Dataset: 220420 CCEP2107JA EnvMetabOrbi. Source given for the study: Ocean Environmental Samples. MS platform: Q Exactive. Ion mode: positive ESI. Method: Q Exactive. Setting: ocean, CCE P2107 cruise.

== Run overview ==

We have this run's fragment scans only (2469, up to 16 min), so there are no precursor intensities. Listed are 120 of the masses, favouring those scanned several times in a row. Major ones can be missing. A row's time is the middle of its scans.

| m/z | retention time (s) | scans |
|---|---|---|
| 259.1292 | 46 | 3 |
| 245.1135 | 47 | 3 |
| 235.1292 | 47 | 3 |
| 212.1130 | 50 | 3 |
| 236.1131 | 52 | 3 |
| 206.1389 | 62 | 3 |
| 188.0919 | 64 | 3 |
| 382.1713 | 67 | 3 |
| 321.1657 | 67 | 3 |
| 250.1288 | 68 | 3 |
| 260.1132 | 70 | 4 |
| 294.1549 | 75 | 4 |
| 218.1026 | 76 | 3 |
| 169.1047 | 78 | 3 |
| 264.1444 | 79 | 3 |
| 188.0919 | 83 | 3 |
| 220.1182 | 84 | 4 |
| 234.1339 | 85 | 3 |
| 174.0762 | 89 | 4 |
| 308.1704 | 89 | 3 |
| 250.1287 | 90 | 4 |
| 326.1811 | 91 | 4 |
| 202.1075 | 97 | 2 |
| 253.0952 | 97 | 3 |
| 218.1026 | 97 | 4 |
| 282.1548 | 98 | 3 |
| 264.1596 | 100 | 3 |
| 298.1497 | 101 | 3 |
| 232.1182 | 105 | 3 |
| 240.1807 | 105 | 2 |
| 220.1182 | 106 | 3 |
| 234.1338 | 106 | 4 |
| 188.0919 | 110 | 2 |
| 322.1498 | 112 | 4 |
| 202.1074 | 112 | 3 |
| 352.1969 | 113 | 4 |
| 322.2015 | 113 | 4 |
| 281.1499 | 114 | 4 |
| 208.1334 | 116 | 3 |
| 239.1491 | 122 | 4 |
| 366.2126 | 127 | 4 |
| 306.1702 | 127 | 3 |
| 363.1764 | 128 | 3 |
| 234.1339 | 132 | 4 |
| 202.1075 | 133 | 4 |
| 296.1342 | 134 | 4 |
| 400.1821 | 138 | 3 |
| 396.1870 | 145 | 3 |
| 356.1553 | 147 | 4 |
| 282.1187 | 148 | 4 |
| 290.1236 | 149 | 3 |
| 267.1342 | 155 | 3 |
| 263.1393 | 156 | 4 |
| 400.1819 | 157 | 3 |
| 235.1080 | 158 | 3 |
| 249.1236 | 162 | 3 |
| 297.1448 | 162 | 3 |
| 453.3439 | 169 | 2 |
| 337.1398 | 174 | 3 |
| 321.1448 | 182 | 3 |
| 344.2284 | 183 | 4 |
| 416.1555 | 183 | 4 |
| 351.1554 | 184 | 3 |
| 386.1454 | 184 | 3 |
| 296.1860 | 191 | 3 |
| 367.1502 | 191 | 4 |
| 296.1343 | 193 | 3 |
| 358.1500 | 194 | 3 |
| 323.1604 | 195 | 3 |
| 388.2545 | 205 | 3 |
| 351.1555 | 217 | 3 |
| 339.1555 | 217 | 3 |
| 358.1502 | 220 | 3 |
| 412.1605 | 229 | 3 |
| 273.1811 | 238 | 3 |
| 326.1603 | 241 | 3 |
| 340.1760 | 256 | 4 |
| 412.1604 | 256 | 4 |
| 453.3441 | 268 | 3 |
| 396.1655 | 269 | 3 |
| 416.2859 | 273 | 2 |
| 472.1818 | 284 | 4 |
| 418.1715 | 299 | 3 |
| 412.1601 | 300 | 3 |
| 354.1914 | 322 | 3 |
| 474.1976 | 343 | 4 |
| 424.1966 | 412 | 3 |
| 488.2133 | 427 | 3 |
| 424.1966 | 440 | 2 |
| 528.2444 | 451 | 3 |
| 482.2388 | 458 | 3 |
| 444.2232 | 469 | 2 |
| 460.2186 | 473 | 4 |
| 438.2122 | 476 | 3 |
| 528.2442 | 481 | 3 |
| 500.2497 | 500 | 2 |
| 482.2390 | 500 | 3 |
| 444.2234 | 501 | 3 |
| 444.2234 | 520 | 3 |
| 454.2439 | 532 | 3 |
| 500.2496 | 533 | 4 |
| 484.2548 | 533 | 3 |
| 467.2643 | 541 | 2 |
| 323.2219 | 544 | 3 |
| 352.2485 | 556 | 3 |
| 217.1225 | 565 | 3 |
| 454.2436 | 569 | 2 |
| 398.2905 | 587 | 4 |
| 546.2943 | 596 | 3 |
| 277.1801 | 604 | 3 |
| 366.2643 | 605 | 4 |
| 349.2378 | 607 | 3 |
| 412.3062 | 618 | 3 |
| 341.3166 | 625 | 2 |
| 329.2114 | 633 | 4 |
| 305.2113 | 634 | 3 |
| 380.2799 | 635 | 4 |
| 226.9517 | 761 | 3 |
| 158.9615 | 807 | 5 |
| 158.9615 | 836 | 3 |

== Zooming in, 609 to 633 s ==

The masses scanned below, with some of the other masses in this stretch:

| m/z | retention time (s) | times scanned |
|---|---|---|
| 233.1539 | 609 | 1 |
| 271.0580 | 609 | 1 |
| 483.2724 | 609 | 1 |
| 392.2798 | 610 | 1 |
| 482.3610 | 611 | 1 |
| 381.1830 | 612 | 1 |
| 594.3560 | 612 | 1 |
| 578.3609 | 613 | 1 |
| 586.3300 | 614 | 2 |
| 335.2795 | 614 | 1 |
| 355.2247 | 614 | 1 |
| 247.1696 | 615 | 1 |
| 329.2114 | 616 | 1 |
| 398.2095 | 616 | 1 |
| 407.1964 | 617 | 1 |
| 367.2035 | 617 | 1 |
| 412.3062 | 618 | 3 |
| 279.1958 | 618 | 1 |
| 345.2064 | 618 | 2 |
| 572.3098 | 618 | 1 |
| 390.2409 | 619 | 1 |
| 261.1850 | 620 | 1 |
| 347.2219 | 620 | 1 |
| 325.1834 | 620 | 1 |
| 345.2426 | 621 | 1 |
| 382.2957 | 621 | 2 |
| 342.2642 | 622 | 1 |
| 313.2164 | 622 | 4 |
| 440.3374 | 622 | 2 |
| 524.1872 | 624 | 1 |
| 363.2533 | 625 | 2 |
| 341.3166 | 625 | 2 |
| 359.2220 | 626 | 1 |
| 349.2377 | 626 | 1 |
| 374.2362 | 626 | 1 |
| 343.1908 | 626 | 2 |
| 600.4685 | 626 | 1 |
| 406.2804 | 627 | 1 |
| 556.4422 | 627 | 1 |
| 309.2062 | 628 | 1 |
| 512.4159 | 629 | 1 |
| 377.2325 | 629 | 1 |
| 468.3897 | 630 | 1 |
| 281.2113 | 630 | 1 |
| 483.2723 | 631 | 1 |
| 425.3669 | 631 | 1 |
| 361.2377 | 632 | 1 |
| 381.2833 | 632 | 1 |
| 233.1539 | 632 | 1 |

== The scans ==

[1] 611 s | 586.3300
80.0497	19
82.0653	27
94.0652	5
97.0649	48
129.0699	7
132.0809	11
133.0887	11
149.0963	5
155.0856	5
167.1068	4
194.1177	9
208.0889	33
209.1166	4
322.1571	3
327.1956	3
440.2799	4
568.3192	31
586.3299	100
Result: Precursor loses H2O to 568.3192. Candidate ion formulas, none certain: C33H49NO6P+, score 0.84. Under C33H49NO6P+: fragment formulas: 568.3192 C33H47NO5P+, 327.1956 C21H27O3+, 322.1571 C17H25NO3P+, 209.1166 C12H17O3+, 194.1177 C11H16NO2+, 167.1068 C10H15O2+, 155.0856 C12H11+, 149.0963 C10H13O+, 132.0809 C9H10N+, 129.0699 C10H9+, 97.0649 C6H9O+, 94.0652 C6H8N+, 82.0653 C5H8N+, 80.0497 C5H6N+. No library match.

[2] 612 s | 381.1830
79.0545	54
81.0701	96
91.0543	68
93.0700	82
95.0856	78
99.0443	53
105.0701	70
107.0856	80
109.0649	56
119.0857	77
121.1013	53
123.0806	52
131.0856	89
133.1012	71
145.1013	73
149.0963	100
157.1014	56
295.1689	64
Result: Best ion formula, uncertain: C22H30KO3+. Another ion of the same compound would help confirm this. Estimated probability 0.69.
Peak formulas, by exact mass:
  79.0545 C6H7+
  81.0701 C6H9+
  91.0543 C7H7+
  93.0700 C7H9+
  95.0856 C7H11+
  99.0443 C5H7O2+
  105.0701 C8H9+
  107.0856 C8H11+
  109.0649 C7H9O+
  119.0857 C9H11+
  121.1013 C9H13+
  123.0806 C8H11O+
  131.0856 C10H11+
  133.1012 C10H13+
  145.1013 C11H13+
  149.0963 C10H13O+
  157.1014 C12H13+
  295.1689 C20H23O2+

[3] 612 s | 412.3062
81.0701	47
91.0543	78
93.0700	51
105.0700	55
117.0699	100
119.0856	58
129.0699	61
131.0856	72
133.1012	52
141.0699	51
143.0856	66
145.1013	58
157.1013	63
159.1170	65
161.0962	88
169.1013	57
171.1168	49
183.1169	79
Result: Composition C23H42NO5+; not identified further. Estimated probability 0.97.
Peak formulas, by exact mass:
  81.0701 C6H9+
  91.0543 C7H7+
  93.0700 C7H9+
  105.0700 C8H9+
  117.0699 C9H9+
  119.0856 C9H11+
  129.0699 C10H9+
  131.0856 C10H11+
  133.1012 C10H13+
  141.0699 C11H9+
  143.0856 C11H11+
  145.1013 C11H13+
  157.1013 C12H13+
  159.1170 C12H15+
  161.0962 C11H13O+
  169.1013 C13H13+
  171.1168 C13H15+
  183.1169 C14H15+

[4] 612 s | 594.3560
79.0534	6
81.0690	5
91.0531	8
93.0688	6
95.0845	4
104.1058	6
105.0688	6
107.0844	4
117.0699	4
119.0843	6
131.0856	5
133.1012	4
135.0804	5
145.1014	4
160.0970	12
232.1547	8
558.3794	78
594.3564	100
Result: Precursor loses HCl to 558.3794. Low-mass fragments fit 160.0970 C7H14NO3+, 145.1014 C11H13+, 135.0804 C9H11O+, 133.1012 C10H13+, 131.0856 C10H11+, 117.0699 C9H9+. No formula scored well. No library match.

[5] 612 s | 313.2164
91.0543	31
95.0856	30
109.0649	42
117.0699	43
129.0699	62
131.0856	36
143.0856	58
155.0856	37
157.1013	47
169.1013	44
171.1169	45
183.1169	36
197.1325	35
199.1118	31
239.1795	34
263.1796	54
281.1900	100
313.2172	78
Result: Composition C21H29O2+; not identified further. Estimated probability 1.00.
Peak formulas, by exact mass:
  91.0543 C7H7+
  95.0856 C7H11+
  109.0649 C7H9O+
  117.0699 C9H9+
  129.0699 C10H9+
  131.0856 C10H11+
  143.0856 C11H11+
  155.0856 C12H11+
  157.1013 C12H13+
  169.1013 C13H13+
  171.1169 C13H15+
  183.1169 C14H15+
  197.1325 C15H17+
  199.1118 C14H15O+
  239.1795 C18H23+ (C3H6O2 lost)
  263.1796 C20H23+
  281.1900 C20H25O+ (CH4O lost)
  313.2172 C21H29O2+ precursor

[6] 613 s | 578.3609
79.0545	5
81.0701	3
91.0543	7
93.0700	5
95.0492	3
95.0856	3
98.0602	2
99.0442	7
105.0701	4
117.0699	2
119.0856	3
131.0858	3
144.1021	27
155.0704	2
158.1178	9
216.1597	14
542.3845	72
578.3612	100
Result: Precursor loses HCl to 542.3845. Low-mass fragments fit 158.1178 C8H16NO2+, 144.1021 C7H14NO2+, 105.0701 C8H9+, 99.0442 C5H7O2+, 93.0700 C7H9+, 91.0543 C7H7+, 79.0545 C6H7+. No formula scored well. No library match.

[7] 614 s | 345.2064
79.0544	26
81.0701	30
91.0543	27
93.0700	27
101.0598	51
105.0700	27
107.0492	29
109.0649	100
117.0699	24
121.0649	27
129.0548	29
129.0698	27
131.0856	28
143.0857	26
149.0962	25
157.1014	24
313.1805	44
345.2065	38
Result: Composition C21H29O4+; not identified further. Estimated probability 1.00.
Peak formulas, by exact mass:
  79.0544 C6H7+
  81.0701 C6H9+
  91.0543 C7H7+
  93.0700 C7H9+
  101.0598 C5H9O2+
  105.0700 C8H9+
  107.0492 C7H7O+
  109.0649 C7H9O+
  117.0699 C9H9+
  121.0649 C8H9O+
  129.0548 C6H9O3+
  129.0698 C10H9+
  131.0856 C10H11+
  143.0857 C11H11+
  149.0962 C10H13O+
  157.1014 C12H13+
  313.1805 C20H25O3+ (CH4O lost)
  345.2065 C21H29O4+ precursor

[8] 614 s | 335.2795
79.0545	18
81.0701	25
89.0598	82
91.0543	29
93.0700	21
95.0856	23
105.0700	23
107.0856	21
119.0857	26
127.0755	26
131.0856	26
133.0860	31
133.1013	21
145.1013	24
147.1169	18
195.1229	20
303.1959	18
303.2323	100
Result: C18H39O5+; most likely C18H38O5 as [M+H]+. No structure assigned. Estimated probability 0.94. Class: Organooxygen compounds.
Peak formulas, by exact mass:
  79.0545 C6H7+
  81.0701 C6H9+
  91.0543 C7H7+
  93.0700 C7H9+
  95.0856 C7H11+
  105.0700 C8H9+
  107.0856 C8H11+
  119.0857 C9H11+
  127.0755 C7H11O2+
  131.0856 C10H11+
  133.1013 C10H13+
  145.1013 C11H13+
  147.1169 C11H15+
  195.1229 C8H19O5+
Possible structures for C18H38O5 [M+H]+ (probability):
  2-[2-[2-(2-decoxyethoxy)ethoxy]ethoxy]ethanol, CCCCCCCCCCOCCOCCOCCOCCO, p=0.17
  not listed, p=0.83

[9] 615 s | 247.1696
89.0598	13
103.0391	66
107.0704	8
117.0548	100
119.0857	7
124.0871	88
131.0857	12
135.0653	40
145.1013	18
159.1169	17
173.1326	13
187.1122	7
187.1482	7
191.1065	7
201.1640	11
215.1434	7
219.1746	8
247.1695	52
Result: Composition C16H23O2+; not identified further.

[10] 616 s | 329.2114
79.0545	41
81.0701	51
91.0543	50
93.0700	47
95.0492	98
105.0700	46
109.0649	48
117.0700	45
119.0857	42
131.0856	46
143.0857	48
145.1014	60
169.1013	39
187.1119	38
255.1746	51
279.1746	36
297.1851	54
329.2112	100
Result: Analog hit: Aldosterone | CC12CCC(=O)C=C1CCC1C2C(O)CC2(C=O)C(C(=O)CO)CCC12 | [M+H-H2O]+ | delta -13.9793 | +H2 -O. That gives C21H29O3+. The formula is firmer than the structure.
Peak formulas, by exact mass:
  79.0545 C6H7+
  81.0701 C6H9+
  91.0543 C7H7+
  93.0700 C7H9+
  105.0700 C8H9+
  109.0649 C7H9O+
  117.0700 C9H9+
  119.0857 C9H11+
  131.0856 C10H11+
  143.0857 C11H11+
  145.1014 C11H13+
  169.1013 C13H13+
  255.1746 C18H23O+ (C3H6O2 lost)
  279.1746 C20H23O+
  297.1851 C20H25O2+ (CH4O lost)
  329.2112 C21H29O3+ precursor

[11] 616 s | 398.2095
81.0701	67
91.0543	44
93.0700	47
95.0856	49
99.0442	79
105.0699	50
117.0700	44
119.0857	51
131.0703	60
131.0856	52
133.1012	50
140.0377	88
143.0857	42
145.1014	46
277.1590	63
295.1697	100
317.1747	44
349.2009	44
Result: Low-mass fragments fit 145.1014 C11H13+, 143.0857 C11H11+, 133.1012 C10H13+, 131.0856 C10H11+, 131.0703 C6H11O3+, 119.0857 C9H11+, 117.0700 C9H9+, 105.0699 C8H9+, 99.0442 C5H7O2+, 95.0856 C7H11+, 93.0700 C7H9+, 91.0543 C7H7+, 81.0701 C6H9+. No formula scored well. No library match.

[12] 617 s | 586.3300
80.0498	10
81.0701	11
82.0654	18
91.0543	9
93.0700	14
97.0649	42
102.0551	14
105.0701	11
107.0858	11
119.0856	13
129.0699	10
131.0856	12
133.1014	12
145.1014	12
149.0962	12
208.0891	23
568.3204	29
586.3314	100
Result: Precursor loses H2O to 568.3204. Candidate ion formulas, none certain: C33H49NO6P+, score 0.86. Under C33H49NO6P+: fragments: 568.3204 C33H47NO5P+, 149.0962 C10H13O+, 145.1014 C11H13+, 133.1014 C10H13+, 131.0856 C10H11+, 129.0699 C10H9+, 119.0856 C9H11+, 107.0858 C8H11+, 105.0701 C8H9+, 102.0551 C4H8NO2+, 97.0649 C6H9O+, 93.0700 C7H9+, 91.0543 C7H7+, 82.0654 C5H8N+, 81.0701 C6H9+, 80.0498 C5H6N+. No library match.

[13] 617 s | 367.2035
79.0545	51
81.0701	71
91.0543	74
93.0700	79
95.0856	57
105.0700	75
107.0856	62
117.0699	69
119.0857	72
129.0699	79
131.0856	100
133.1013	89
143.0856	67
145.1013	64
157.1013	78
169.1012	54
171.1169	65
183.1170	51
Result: Low-mass fragments fit 171.1169 C13H15+, 169.1012 C13H13+, 157.1013 C12H13+, 145.1013 C11H13+, 143.0856 C11H11+, 133.1013 C10H13+, 131.0856 C10H11+, 129.0699 C10H9+, 119.0857 C9H11+, 117.0699 C9H9+, 107.0856 C8H11+, 105.0700 C8H9+, 95.0856 C7H11+, 93.0700 C7H9+, 91.0543 C7H7+, 81.0701 C6H9+, 79.0545 C6H7+. Candidate ion formulas, none certain: C20H32O4P+, score 0.26. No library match.

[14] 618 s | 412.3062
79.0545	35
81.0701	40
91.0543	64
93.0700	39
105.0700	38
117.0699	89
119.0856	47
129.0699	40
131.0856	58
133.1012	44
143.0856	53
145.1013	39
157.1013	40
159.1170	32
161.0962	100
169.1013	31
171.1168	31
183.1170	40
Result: Composition C23H42NO5+; not identified further. Estimated probability 0.97.
Peak formulas, by exact mass:
  79.0545 C6H7+
  81.0701 C6H9+
  91.0543 C7H7+
  93.0700 C7H9+
  105.0700 C8H9+
  117.0699 C9H9+
  119.0856 C9H11+
  129.0699 C10H9+
  131.0856 C10H11+
  133.1012 C10H13+
  143.0856 C11H11+
  145.1013 C11H13+
  157.1013 C12H13+
  159.1170 C12H15+
  161.0962 C11H13O+
  169.1013 C13H13+
  171.1168 C13H15+
  183.1170 C14H15+

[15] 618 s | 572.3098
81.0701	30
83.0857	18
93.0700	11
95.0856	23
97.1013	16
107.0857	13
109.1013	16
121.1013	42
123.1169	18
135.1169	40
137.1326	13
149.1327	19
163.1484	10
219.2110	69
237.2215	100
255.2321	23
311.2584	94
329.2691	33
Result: Probably SQMG 16:1, C25H46O11S, as [M+NH4]+. Estimated probability 0.79.
Peak formulas, by exact mass:
  81.0701 C6H9+
  83.0857 C6H11+
  93.0700 C7H9+
  95.0856 C7H11+
  97.1013 C7H13+
  107.0857 C8H11+
  109.1013 C8H13+
  121.1013 C9H13+
  123.1169 C9H15+
  135.1169 C10H15+
  137.1326 C10H17+
  149.1327 C11H17+
  163.1484 C12H19+
  219.2110 C16H27+
  237.2215 C16H29O+
  255.2321 C16H31O2+
  311.2584 C19H35O3+
  329.2691 C19H37O4+

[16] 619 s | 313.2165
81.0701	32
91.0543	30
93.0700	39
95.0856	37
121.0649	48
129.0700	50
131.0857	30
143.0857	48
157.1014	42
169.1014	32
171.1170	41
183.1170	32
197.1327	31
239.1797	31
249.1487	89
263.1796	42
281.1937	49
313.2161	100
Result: Composition C21H29O2+; not identified further. Estimated probability 1.00.
Peak formulas, by exact mass:
  81.0701 C6H9+
  91.0543 C7H7+
  93.0700 C7H9+
  95.0856 C7H11+
  121.0649 C8H9O+
  129.0700 C10H9+
  131.0857 C10H11+
  143.0857 C11H11+
  157.1014 C12H13+
  169.1014 C13H13+
  171.1170 C13H15+
  183.1170 C14H15+
  197.1327 C15H17+
  239.1797 C18H23+ (C3H6O2 lost)
  263.1796 C20H23+
  313.2161 C21H29O2+ precursor

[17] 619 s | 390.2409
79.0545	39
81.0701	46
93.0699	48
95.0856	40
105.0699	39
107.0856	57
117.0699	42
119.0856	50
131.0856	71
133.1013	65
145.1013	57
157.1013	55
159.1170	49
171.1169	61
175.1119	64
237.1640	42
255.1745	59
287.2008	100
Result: Low-mass fragments fit 171.1169 C13H15+, 159.1170 C12H15+, 157.1013 C12H13+, 145.1013 C11H13+, 133.1013 C10H13+, 131.0856 C10H11+, 119.0856 C9H11+, 117.0699 C9H9+, 107.0856 C8H11+, 105.0699 C8H9+, 95.0856 C7H11+, 93.0699 C7H9+, 81.0701 C6H9+, 79.0545 C6H7+. Candidate ion formulas, none certain: C19H37NO5P+, score 0.17. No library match.

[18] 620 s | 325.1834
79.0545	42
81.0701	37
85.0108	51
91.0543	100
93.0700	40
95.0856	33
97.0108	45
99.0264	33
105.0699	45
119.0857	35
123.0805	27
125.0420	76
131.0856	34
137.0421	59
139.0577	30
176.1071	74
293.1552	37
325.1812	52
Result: Best ion formula, uncertain: C18H29O3S+. May be an in-source fragment. Estimated probability 0.69.
Peak formulas, by exact mass:
  79.0545 C6H7+
  81.0701 C6H9+
  85.0108 C4H5S+
  91.0543 C7H7+
  93.0700 C7H9+
  95.0856 C7H11+
  97.0108 C5H5S+
  99.0264 C5H7S+
  105.0699 C8H9+
  119.0857 C9H11+
  123.0805 C8H11O+
  125.0420 C7H9S+
  131.0856 C10H11+
  137.0421 C8H9S+
  139.0577 C8H11S+
  325.1812 C18H29O3S+ precursor

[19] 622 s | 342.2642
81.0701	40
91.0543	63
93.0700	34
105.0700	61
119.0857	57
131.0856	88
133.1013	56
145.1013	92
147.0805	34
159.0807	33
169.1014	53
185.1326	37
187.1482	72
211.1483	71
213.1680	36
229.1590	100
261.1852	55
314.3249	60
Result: Best ion formula, uncertain: C19H36NO4+. Estimated probability 0.56.
Peak formulas, by exact mass:
  81.0701 C6H9+
  91.0543 C7H7+
  93.0700 C7H9+
  105.0700 C8H9+
  119.0857 C9H11+
  131.0856 C10H11+
  133.1013 C10H13+
  145.1013 C11H13+
  147.0805 C10H11O+
  159.0807 C11H11O+
  169.1014 C13H13+
  185.1326 C14H17+
  187.1482 C14H19+
  211.1483 C16H19+
  229.1590 C16H21O+
  261.1852 C17H25O2+

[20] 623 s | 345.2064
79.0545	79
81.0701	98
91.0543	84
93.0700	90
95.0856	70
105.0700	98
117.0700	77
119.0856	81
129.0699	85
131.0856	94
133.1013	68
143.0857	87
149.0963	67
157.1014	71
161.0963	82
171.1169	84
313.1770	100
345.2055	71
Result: Composition C21H29O4+; not identified further. Estimated probability 1.00.
Peak formulas, by exact mass:
  79.0545 C6H7+
  81.0701 C6H9+
  91.0543 C7H7+
  93.0700 C7H9+
  95.0856 C7H11+
  105.0700 C8H9+
  117.0700 C9H9+
  119.0856 C9H11+
  129.0699 C10H9+
  131.0856 C10H11+
  133.1013 C10H13+
  143.0857 C11H11+
  149.0963 C10H13O+
  157.1014 C12H13+
  161.0963 C11H13O+
  171.1169 C13H15+
  345.2055 C21H29O4+ precursor

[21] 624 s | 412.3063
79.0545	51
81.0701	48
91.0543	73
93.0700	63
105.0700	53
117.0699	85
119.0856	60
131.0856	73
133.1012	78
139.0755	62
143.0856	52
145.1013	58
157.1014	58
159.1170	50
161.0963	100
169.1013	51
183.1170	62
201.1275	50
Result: Composition C23H42NO5+; not identified further. Estimated probability 0.97.
Peak formulas, by exact mass:
  79.0545 C6H7+
  81.0701 C6H9+
  91.0543 C7H7+
  93.0700 C7H9+
  105.0700 C8H9+
  117.0699 C9H9+
  119.0856 C9H11+
  131.0856 C10H11+
  133.1012 C10H13+
  139.0755 C8H11O2+
  143.0856 C11H11+
  145.1013 C11H13+
  157.1014 C12H13+
  159.1170 C12H15+
  161.0963 C11H13O+
  169.1013 C13H13+
  183.1170 C14H15+
  201.1275 C14H17O+

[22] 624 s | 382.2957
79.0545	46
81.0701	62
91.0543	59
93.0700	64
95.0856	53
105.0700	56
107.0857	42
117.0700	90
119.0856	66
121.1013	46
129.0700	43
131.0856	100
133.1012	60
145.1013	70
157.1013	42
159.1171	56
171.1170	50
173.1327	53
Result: Composition C22H40NO4+; not identified further. Estimated probability 0.98.
Peak formulas, by exact mass:
  79.0545 C6H7+
  81.0701 C6H9+
  91.0543 C7H7+
  93.0700 C7H9+
  95.0856 C7H11+
  105.0700 C8H9+
  107.0857 C8H11+
  117.0700 C9H9+
  119.0856 C9H11+
  121.1013 C9H13+
  129.0700 C10H9+
  131.0856 C10H11+
  133.1012 C10H13+
  145.1013 C11H13+
  157.1013 C12H13+
  159.1171 C12H15+
  171.1170 C13H15+
  173.1327 C13H17+

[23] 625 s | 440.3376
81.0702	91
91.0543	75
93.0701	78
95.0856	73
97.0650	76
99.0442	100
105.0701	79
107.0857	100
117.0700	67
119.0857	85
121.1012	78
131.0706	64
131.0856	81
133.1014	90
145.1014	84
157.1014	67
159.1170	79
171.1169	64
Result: C25H46NO5+; most likely C25H42O5 as [M+NH4]+. No structure assigned. Estimated probability 0.86.
Peak formulas, by exact mass:
  81.0702 C6H9+
  91.0543 C7H7+
  93.0701 C7H9+
  95.0856 C7H11+
  97.0650 C6H9O+
  99.0442 C5H7O2+
  105.0701 C8H9+
  107.0857 C8H11+
  117.0700 C9H9+
  119.0857 C9H11+
  121.1012 C9H13+
  131.0706 C6H11O3+
  131.0856 C10H11+
  133.1014 C10H13+
  145.1014 C11H13+
  157.1014 C12H13+
  159.1170 C12H15+
  171.1169 C13H15+

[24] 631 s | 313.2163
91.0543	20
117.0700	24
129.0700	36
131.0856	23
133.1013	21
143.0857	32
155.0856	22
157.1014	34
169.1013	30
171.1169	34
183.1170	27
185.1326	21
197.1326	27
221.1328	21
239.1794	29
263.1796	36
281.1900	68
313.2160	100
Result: Composition C21H29O2+; not identified further. Estimated probability 1.00.
Peak formulas, by exact mass:
  91.0543 C7H7+
  117.0700 C9H9+
  129.0700 C10H9+
  131.0856 C10H11+
  133.1013 C10H13+
  143.0857 C11H11+
  155.0856 C12H11+
  157.1014 C12H13+
  169.1013 C13H13+
  171.1169 C13H15+
  183.1170 C14H15+
  185.1326 C14H17+
  197.1326 C15H17+
  239.1794 C18H23+ (C3H6O2 lost)
  263.1796 C20H23+
  281.1900 C20H25O+ (CH4O lost)
  313.2160 C21H29O2+ precursor

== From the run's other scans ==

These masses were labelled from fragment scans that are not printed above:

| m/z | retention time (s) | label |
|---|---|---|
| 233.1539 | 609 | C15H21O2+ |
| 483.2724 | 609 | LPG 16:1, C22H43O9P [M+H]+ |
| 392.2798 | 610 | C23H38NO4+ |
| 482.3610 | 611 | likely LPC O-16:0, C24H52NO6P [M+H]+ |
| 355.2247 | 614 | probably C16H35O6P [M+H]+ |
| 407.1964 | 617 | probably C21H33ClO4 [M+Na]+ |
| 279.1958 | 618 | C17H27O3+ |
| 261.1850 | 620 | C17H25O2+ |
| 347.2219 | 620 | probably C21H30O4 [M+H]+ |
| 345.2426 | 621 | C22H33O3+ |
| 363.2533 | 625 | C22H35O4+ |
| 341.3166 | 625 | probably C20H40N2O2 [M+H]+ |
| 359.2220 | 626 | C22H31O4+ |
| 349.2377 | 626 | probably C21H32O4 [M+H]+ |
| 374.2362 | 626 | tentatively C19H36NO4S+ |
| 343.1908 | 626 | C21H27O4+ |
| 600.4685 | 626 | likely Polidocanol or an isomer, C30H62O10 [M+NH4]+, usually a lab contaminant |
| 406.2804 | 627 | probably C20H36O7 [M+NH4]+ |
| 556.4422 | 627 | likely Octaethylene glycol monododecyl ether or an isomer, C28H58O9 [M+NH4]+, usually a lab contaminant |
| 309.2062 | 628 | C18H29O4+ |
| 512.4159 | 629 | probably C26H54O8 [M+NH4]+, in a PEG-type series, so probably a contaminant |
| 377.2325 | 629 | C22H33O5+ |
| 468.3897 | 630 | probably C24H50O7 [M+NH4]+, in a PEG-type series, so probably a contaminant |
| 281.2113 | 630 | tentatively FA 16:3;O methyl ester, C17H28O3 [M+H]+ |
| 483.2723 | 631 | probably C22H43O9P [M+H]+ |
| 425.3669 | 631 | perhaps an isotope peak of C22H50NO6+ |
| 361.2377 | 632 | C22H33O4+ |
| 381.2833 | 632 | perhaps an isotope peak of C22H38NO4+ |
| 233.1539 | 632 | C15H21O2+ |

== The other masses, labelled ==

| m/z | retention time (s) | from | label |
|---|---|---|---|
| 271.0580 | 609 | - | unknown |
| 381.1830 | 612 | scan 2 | tentatively C22H30KO3+ |
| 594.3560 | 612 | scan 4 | unknown |
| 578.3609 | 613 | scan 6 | unknown |
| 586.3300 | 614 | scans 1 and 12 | unknown |
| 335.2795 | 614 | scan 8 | probably C18H38O5 [M+H]+ |
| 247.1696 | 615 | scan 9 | probably C16H23O2+ |
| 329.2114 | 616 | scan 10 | C21H29O3+ |
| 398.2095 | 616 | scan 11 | unknown |
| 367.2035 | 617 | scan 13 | unknown |
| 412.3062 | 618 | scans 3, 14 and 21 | C23H42NO5+ |
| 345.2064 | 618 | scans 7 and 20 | C21H29O4+ |
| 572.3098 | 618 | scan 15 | likely SQMG 16:1, C25H46O11S [M+NH4]+ |
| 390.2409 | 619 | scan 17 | unknown |
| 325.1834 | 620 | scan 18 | tentatively C18H29O3S+ |
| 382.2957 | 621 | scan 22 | C22H40NO4+ |
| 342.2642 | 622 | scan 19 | tentatively C19H36NO4+ |
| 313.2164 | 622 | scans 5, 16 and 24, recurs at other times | C21H29O2+ (perhaps background, or a peak's tail) |
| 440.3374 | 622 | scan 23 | probably C25H42O5 [M+NH4]+ |
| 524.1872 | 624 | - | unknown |